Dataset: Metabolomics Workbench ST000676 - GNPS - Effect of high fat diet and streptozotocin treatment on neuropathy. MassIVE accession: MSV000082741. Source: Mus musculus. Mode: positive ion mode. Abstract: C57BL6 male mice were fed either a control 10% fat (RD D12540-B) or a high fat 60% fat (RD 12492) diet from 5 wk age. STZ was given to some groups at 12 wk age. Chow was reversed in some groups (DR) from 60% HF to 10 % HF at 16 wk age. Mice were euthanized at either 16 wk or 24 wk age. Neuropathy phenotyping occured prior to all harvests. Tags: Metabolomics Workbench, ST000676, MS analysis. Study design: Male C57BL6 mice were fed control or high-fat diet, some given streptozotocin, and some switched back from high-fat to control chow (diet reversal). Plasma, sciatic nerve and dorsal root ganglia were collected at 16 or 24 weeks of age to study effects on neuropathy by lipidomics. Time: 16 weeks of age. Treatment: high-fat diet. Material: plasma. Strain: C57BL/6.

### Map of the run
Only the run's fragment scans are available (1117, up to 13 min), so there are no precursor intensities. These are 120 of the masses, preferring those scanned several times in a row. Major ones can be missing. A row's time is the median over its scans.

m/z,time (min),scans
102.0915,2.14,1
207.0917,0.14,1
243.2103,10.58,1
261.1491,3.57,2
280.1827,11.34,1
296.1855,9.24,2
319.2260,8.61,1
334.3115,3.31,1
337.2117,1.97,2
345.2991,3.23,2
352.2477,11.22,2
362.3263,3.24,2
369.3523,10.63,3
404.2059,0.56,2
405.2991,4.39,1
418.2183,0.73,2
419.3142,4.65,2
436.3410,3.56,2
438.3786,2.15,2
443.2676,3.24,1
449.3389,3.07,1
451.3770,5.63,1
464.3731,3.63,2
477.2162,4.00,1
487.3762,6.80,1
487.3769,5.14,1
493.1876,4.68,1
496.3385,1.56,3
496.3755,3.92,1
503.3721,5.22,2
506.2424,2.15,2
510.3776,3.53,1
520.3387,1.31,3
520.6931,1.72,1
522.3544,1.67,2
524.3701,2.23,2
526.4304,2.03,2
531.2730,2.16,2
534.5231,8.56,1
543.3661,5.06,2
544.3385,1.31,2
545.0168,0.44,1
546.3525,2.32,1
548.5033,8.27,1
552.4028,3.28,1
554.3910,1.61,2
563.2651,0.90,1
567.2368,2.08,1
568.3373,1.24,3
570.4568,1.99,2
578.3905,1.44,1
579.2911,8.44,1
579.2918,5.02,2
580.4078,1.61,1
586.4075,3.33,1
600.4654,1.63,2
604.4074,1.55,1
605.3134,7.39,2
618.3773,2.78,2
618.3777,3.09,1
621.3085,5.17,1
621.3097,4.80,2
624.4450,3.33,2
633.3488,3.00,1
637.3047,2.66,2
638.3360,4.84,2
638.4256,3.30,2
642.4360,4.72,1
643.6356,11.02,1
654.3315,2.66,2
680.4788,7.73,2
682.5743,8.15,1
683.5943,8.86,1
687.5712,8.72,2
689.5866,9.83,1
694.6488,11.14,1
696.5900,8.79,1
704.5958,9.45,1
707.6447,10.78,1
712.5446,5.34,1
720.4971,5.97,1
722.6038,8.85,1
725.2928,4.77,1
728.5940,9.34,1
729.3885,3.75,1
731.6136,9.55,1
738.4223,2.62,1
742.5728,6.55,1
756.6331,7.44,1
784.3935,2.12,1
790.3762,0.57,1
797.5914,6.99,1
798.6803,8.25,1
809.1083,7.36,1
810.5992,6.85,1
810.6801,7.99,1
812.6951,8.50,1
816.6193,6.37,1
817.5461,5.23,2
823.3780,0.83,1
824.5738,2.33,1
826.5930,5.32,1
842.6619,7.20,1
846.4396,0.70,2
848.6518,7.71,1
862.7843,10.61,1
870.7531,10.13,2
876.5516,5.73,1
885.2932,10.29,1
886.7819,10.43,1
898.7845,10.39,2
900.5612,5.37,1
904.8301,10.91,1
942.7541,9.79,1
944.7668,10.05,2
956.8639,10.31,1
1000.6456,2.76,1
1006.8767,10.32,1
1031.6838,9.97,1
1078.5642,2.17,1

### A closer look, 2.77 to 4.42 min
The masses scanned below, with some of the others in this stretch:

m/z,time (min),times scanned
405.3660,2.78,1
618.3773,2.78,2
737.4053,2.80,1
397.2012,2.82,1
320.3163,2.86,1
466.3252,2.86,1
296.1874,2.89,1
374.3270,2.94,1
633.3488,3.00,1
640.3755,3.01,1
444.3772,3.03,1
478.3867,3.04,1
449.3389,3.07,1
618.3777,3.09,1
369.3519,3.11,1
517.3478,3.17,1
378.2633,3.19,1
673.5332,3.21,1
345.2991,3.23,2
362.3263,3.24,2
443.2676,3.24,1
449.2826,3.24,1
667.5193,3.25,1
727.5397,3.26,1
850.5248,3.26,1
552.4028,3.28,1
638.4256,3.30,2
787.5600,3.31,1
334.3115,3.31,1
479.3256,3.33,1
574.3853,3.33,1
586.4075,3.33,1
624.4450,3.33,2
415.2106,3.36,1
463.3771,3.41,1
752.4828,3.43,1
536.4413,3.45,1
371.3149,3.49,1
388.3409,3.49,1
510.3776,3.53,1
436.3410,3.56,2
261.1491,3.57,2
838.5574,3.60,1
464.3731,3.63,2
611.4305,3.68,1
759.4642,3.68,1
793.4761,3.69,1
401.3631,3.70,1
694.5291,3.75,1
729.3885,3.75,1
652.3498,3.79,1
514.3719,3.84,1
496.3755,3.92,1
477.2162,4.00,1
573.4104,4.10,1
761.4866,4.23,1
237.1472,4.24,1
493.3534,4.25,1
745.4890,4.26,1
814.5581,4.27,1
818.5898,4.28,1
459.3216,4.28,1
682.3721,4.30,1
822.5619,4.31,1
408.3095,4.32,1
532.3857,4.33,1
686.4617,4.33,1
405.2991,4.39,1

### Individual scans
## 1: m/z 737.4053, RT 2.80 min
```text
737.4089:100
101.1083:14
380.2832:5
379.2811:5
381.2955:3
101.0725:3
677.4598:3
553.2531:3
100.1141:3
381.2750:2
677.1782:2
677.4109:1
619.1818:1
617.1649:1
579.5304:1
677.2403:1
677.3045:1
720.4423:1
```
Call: By mass alone: 101.1083 C5H13N2+. Ranked ion formulas (unconfirmed): C34H61N2O15+, score 0.11.

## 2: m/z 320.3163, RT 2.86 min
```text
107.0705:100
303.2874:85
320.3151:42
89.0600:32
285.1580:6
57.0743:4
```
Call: Tentatively 2-(2-tetradecoxyethoxy)ethanol, CCCCCCCCCCCCCCOCCOCCO or a related isomer (C18H38O3, [M+NH4]+). (p = 0.62).
Peak assignments: 320.3151: C18H42NO3+ precursor | 303.2874: C18H39O3+ (loss of NH3) | 107.0705: C4H11O3+

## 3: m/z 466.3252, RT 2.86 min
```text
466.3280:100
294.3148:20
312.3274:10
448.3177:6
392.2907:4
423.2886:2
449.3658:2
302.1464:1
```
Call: Likely formula C23H48NO6P ([M+H]+, ion C23H49NO6P+). (p = 0.97).
Peak assignments: 466.3280: C23H49NO6P+ precursor | 448.3177: C23H47NO5P+ (loss of H2O) | 423.2886: C21H44O6P+ (loss of C2H5N) | 392.2907: C20H43NO4P+ (loss of C3H6O2) | 312.3274: C20H42NO+ | 294.3148: C20H40N+

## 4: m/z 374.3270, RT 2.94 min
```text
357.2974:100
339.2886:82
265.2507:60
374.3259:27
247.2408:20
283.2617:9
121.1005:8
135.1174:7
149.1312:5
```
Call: [M+NH4]+ of MG 18:1, C21H40O4. (p = 0.91).
Peak assignments: 374.3259: C21H44NO4+ precursor | 357.2974: C21H41O4+ (loss of NH3) | 339.2886: C21H39O3+ (loss of H2O + NH3) | 283.2617: C18H35O2+ (loss of C3H9NO2) | 265.2507: C18H33O+ | 247.2408: C18H31+ | 135.1174: C10H15+ | 121.1005: C9H13+

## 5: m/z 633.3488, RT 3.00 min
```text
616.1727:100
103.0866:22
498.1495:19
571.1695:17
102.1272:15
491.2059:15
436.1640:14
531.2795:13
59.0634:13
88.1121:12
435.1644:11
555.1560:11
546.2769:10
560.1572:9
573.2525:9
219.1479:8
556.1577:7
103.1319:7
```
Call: By mass alone: 103.0866 C4H11N2O+, 102.1272 C6H16N+, 88.1121 C5H14N+.

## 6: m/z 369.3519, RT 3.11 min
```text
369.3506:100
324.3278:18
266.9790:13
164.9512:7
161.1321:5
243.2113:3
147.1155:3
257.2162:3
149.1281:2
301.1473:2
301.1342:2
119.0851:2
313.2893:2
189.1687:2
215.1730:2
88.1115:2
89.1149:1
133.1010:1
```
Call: Ion formula C27H45+; adduct and structure open. This scan alone may not settle the call.

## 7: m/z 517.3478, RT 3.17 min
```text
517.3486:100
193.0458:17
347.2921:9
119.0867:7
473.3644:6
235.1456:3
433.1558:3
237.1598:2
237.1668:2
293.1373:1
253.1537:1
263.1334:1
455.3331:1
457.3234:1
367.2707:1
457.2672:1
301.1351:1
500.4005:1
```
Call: Likely formula C29H50O6 ([M+Na]+, ion C29H50NaO6+). (p = 0.74).
Peak assignments: 517.3486: C29H50NaO6+ precursor | 193.0458: C8H10NaO4+ | 119.0867: C9H11+
Candidates for C29H50O6 [M+Na]+, with the chance of each: CCCCCCCCCCCCCCCCC(O)CC1CC(O)CC2(CC3OC(=O)C=CC3O2)O1 (in silico): 0.12 | something else: 0.88

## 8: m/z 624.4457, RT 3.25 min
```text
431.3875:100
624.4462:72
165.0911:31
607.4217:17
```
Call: Likely formula C35H58O8 ([M+NH4]+, ion C35H62NO8+). (p = 1.00). Likely class: Prenol lipids.
Peak assignments: 624.4462: C35H62NO8+ precursor | 607.4217: C35H59O8+ (loss of NH3) | 431.3875: C29H51O2+ | 165.0911: C10H13O2+
Candidates for C35H58O8 [M+NH4]+, with the chance of each: Cc1c(C)c2c(c(C)c1OC1OC(C(=O)O)C(O)C(O)C1O)CCC(C)(CCCC(C)CCCC(C)CCCC(C)C)O2 (in silico): 0.23 | something else: 0.77

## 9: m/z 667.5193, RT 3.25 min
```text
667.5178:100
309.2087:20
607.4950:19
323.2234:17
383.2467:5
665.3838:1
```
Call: Ranked ion formulas (unconfirmed): C45H67N2O2+, score 0.11.

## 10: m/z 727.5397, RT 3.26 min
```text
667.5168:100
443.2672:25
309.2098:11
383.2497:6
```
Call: Neutral losses: C2H4O2 to 667.5168. Ranked ion formulas (unconfirmed): C38H81O8P2+, score 0.24.

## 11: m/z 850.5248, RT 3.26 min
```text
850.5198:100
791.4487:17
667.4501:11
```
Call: Likely formula C44H78NO11P ([M+Na]+, ion C44H78NNaO11P+). (p = 0.98). Likely class: Glycerophospholipids.
Peak assignments: 850.5198: C44H78NNaO11P+ precursor | 791.4487: C41H69NaO11P+ (loss of C3H9N)
Candidates for C44H78NO11P [M+Na]+, with the chance of each: CCCCCC=CCC1C(=CC2OC2CCCC(=O)OC(COC(=O)CCCCCCCCCCCCCCC)COP(=O)([O-])OCC[N+](C)(C)C)C(=O)CC1O: 0.25 | CCCCCC=CCC=CCCCCCCCC(=O)OCC(COP(=O)([O-])OCC[N+](C)(C)C)OC(=O)CC=CCC1C(O)CC(O)C1C=CC(O)CCCCC: 0.07 | CCCCCC=CCC=CCCCCCCCC(=O)OC(COC(=O)CC=CCC1C(O)CC(O)C1C=CC(O)CCCCC)COP(=O)([O-])OCC[N+](C)(C)C: 0.06 | something else: 0.62

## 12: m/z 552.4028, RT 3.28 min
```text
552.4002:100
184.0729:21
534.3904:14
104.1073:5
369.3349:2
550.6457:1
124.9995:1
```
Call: Lipid: LPC 20:0 (C28H58NO7P, [M+H]+). The spectrum gives chain length, not branching or attachment site.
Peak assignments: 552.4002: C28H59NO7P+ precursor | 534.3904: C28H57NO6P+ (loss of H2O) | 369.3349: C23H45O3+ | 184.0729: C5H15NO4P+ | 124.9995: C2H6O4P+ | 104.1073: C5H14NO+

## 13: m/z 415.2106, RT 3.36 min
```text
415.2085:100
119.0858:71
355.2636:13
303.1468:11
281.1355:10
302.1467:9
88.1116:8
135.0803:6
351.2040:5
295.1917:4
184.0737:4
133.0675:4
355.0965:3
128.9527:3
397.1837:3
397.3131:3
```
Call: Best ion formula, uncertain: C24H31O6+. (p = 0.59).
Peak assignments: 415.2085: C24H31O6+ precursor | 295.1917: C17H27O4+ | 135.0803: C9H11O+ | 119.0858: C9H11+
Candidates, with the chance of each: CCc1ccc(C2OC3COC(c4ccc(CC)cc4)OC3C(C(O)CO)O2)cc1 as [M+H]+: 0.23 | Dimethyldibenzylidene sorbitol, Cc1ccc(C2OC3COC(c4ccc(C)c(C)c4)OC3C(C(O)CO)O2)cc1C as [M+H]+: 0.13 | Schizandrin, COc1cc2c(c(OC)c1OC)-c1c(cc(OC)c(OC)c1OC)CC(C)(O)C(C)C2 as [M+H-H2O]+: 0.05 | Cc1cc(C)cc(C2OC3COC(c4cc(C)cc(C)c4)OC3C(C(O)CO)O2)c1 as [M+H]+: 0.03 | something else: 0.56

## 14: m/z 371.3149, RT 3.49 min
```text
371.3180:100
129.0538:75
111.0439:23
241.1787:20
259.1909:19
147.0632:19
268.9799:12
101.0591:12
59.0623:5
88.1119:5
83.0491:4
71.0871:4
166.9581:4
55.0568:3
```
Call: Tentatively Di(2-ethylhexyl) adipate, CCCCC(CC)COC(=O)CCCCC(=O)OCC(CC)CCCC (C22H42O4, [M+H]+). (p = 0.57).
Peak assignments: 371.3180: C22H43O4+ precursor | 259.1909: C14H27O4+ | 241.1787: C14H25O3+ | 129.0538: C6H9O3+ | 111.0439: C6H7O2+ | 101.0591: C5H9O2+ | 83.0491: C5H7O+
Candidates for C22H42O4 [M+H]+, with the chance of each: Di(2-ethylhexyl) adipate, CCCCC(CC)COC(=O)CCCCC(=O)OCC(CC)CCCC: 0.57 | Dioctyl adipate, CCCCCCCCOC(=O)CCCCC(=O)OCCCCCCCC: 0.12 | bis(6-methylheptyl) hexanedioate, CC(C)CCCCCOC(=O)CCCCC(=O)OCCCCCC(C)C: 0.04 | something else: 0.27

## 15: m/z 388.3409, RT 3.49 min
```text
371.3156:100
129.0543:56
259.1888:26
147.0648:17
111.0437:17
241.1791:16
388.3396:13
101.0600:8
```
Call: Comes out with scan 14, and the two masses fit one molecule, C22H42O4, as [M+H]+ there and [M+NH4]+ here. The ion is then C22H46NO4+.
Peak assignments: 388.3396: C22H46NO4+ precursor | 371.3156: C22H43O4+ (loss of NH3) | 259.1888: C14H27O4+ | 147.0648: C6H11O4+ | 129.0543: C6H9O3+ | 111.0437: C6H7O2+ | 101.0600: C5H9O2+

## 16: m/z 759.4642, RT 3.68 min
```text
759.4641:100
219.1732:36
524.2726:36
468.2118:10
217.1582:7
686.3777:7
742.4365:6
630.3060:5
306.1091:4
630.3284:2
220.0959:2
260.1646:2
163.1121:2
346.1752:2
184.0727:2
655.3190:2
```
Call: Neutral losses: NH3 to 742.4365. Ranked ion formulas (unconfirmed): C38H67N2O13+, score 0.14.

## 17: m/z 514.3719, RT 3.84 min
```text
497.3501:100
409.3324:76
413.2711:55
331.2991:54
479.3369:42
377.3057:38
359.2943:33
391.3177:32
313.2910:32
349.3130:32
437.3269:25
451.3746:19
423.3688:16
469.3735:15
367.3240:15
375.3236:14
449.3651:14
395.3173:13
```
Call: Neutral losses: H2O + NH3 to 479.3369.

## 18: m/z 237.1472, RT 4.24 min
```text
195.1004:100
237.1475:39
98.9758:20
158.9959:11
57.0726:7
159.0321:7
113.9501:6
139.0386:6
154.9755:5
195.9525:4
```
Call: Neutral losses: C3H6 to 195.1004. Ranked ion formulas (unconfirmed): C14H21O3+, score 0.16.

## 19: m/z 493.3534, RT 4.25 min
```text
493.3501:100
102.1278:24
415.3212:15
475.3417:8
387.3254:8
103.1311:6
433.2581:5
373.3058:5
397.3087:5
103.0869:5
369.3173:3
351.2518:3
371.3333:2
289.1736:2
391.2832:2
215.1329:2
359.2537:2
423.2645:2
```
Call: Neutral losses: H2O to 475.3417. By mass alone: 103.0869 C4H11N2O+, 102.1278 C6H16N+.

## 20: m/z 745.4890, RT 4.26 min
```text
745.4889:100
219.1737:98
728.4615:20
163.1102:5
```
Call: Tentatively CC(C)(C)c1cc(Cn2c(=O)n(Cc3cc(C(C)(C)C)c(O)c(C(C)(C)C)c3)c(=O)n(Cc3cc(C(C)(C)C)c(O)c(C(C)(C)C)c3)c2=O)ccc1O (C44H61N3O6, [M+NH4]+). (p = 0.67).
Peak assignments: 745.4889: C44H65N4O6+ precursor | 728.4615: C44H62N3O6+ (loss of NH3) | 219.1737: C15H23O+
Candidates for C44H61N3O6 [M+NH4]+, with the chance of each: CC(C)(C)c1cc(Cn2c(=O)n(Cc3cc(C(C)(C)C)c(O)c(C(C)(C)C)c3)c(=O)n(Cc3cc(C(C)(C)C)c(O)c(C(C)(C)C)c3)c2=O)ccc1O: 0.67 | something else: 0.33

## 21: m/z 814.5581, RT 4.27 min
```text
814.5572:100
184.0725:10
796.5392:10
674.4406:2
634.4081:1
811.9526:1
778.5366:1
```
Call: Likely formula C44H80NO10P ([M+H]+, ion C44H81NO10P+). (p = 0.80). Likely class: Glycerophospholipids.
Peak assignments: 814.5572: C44H81NO10P+ precursor | 778.5366: C44H77NO8P+ (loss of 2 H2O) | 674.4406: C35H65NO9P+ | 634.4081: C32H61NO9P+ | 184.0725: C5H15NO4P+

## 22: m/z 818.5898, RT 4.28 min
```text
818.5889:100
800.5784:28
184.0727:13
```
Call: Best ion formula, uncertain: C44H85NO10P+. (p = 0.58).
Peak assignments: 818.5889: C44H85NO10P+ precursor | 800.5784: C44H83NO9P+ (loss of H2O) | 184.0727: C5H15NO4P+

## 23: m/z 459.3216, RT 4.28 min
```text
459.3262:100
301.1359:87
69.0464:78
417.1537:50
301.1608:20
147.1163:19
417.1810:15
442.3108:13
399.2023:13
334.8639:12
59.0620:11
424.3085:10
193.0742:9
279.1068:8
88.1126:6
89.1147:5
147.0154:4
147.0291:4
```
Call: By mass alone: 147.1163 C11H15+, 88.1126 C5H14N+.

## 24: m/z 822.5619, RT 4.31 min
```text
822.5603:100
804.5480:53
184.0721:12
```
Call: Probably PC 38:6;O, C46H80NO9P, as [M+H]+. (p = 0.82).
Peak assignments: 822.5603: C46H81NO9P+ precursor | 804.5480: C46H79NO8P+ (loss of H2O) | 184.0721: C5H15NO4P+

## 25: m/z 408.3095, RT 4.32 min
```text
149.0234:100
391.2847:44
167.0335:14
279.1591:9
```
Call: Likely formula C24H38O4 ([M+NH4]+, ion C24H42NO4+). (p = 0.87).
Peak assignments: 391.2847: C24H39O4+ (loss of NH3) | 279.1591: C16H23O4+ | 167.0335: C8H7O4+ | 149.0234: C8H5O3+

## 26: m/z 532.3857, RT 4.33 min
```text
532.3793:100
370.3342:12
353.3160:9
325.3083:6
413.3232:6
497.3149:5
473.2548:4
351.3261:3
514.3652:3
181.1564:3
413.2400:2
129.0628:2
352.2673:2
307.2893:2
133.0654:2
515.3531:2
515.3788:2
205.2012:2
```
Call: Neutral losses: C6H10O5 to 370.3342.

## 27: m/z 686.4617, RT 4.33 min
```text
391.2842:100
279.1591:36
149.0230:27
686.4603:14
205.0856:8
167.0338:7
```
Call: Best ion formula, uncertain: C40H64NO8+. Another ion of the same compound would help confirm this. (p = 0.74).
Peak assignments: 686.4603: C40H64NO8+ precursor | 391.2842: C24H39O4+ | 279.1591: C16H23O4+ | 205.0856: C12H13O3+ | 167.0338: C8H7O4+ | 149.0230: C8H5O3+

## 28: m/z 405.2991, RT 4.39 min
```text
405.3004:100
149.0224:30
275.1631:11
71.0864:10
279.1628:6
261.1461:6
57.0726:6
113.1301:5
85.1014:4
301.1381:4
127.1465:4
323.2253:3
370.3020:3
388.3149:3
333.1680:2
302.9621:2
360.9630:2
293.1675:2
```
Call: Likely formula C25H40O4 ([M+H]+, ion C25H41O4+). (p = 0.88). Likely class: Benzene and substituted derivatives. This scan alone may not settle the call.
Peak assignments: 405.3004: C25H41O4+ precursor | 275.1631: C17H23O3+ | 149.0224: C8H5O3+ | 85.1014: C6H13+ | 71.0864: C5H11+
Candidates for C25H40O4 [M+H]+, with the chance of each: CC(C)CCCCCCOC(=O)c1ccccc1C(=O)OCCCCCC(C)C: 0.08 | 2-(15-methylhexadecoxycarbonyl)benzoic acid, CC(C)CCCCCCCCCCCCCCOC(=O)c1ccccc1C(=O)O: 0.07 | 2-(14-methylhexadecoxycarbonyl)benzoic acid, CCC(C)CCCCCCCCCCCCCOC(=O)c1ccccc1C(=O)O: 0.05 | 2-O-nonan-2-yl 1-O-octyl benzene-1,2-dicarboxylate, CCCCCCCCOC(=O)c1ccccc1C(=O)OC(C)CCCCCCC: 0.03 | CCCCCCCCCOC(=O)c1ccccc1C(=O)OCC(C)CC(C)(C)C: 0.03 | something else: 0.74

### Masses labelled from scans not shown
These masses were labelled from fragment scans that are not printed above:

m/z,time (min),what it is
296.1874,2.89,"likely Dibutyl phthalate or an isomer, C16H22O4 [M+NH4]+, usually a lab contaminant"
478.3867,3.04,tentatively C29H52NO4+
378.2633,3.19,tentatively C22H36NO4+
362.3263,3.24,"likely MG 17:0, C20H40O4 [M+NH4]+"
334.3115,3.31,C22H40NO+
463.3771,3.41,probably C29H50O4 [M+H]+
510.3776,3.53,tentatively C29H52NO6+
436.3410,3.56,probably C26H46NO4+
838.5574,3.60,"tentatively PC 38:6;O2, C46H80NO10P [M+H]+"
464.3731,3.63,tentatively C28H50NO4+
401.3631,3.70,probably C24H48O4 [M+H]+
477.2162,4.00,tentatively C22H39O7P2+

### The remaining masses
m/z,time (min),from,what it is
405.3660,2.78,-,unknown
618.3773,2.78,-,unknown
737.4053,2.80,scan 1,unknown
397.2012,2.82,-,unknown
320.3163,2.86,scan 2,"tentatively 2-(2-tetradecoxyethoxy)ethanol or an isomer, C18H38O3 [M+NH4]+, usually a lab contaminant"
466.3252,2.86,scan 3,probably C23H48NO6P [M+H]+
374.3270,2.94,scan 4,"MG 18:1, C21H40O4 [M+NH4]+"
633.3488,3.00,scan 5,unknown
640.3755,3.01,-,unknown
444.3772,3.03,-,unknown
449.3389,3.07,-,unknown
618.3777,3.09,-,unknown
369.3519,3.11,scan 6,probably C27H45+
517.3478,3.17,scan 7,probably C29H50O6 [M+Na]+
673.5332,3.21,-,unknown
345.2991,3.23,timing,probably [M+H]+ of the molecule that gives 362.3263 (likely MG 17:0)
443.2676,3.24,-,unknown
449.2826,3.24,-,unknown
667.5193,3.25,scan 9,unknown
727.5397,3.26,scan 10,unknown
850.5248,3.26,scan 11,probably C44H78NO11P [M+Na]+
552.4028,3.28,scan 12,"LPC 20:0, C28H58NO7P [M+H]+"
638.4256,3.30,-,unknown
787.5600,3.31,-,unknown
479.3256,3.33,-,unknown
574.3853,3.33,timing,probably [M+Na]+ of the molecule that gives 552.4028 (LPC 20:0)
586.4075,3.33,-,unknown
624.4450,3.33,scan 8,probably C35H58O8 [M+NH4]+
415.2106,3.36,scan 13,tentatively C24H31O6+
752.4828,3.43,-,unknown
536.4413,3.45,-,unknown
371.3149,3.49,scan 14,"tentatively Di(2-ethylhexyl) adipate, C22H42O4 [M+H]+, usually a lab contaminant"
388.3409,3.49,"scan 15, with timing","probably [M+NH4]+ of the molecule that gives 371.3149 (tentatively Di(2-ethylhexyl) adipate), usually a lab contaminant"
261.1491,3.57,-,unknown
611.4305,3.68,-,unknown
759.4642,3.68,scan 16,unknown
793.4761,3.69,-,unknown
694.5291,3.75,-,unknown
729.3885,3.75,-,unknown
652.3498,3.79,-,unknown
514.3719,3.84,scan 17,unknown
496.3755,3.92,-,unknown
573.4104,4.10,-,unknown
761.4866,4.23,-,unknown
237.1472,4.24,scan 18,unknown
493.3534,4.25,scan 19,unknown
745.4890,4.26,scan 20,"tentatively CC(C)(C)c1cc(Cn2c(=O)n(Cc3cc(C(C)(C)C)c(O)c(C(C)(C)C)c3)c(=O)n(Cc3cc(C(C)(C)C)c(O)c(C(C)(C)C)c3)c2=O)ccc1O, C44H61N3O6 [M+NH4]+, usually a lab contaminant"
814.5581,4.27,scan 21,probably C44H80NO10P [M+H]+
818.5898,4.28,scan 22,tentatively C44H85NO10P+
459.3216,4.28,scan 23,unknown
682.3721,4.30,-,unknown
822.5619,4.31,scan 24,"likely PC 38:6;O, C46H80NO9P [M+H]+"
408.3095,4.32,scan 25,probably C24H38O4 [M+NH4]+
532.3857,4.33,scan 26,unknown
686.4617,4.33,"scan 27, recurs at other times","tentatively C40H64NO8+ (perhaps background, or a peak's tail)"
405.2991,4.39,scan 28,probably C25H40O4 [M+H]+

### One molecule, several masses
- At 3.24 min, 2 masses probably come from one molecule, likely MG 17:0 (C20H40O4): 362.3263 [M+NH4]+ and 345.2991 [M+H]+.
- At 3.28 min, 2 masses probably come from one molecule, LPC 20:0 (C28H58NO7P): 552.4028 [M+H]+ and 574.3853 [M+Na]+.
- At 3.49 min, 2 masses probably come from one molecule, tentatively Di(2-ethylhexyl) adipate (C22H42O4), usually a lab contaminant: 371.3149 [M+H]+ and 388.3409 [M+NH4]+.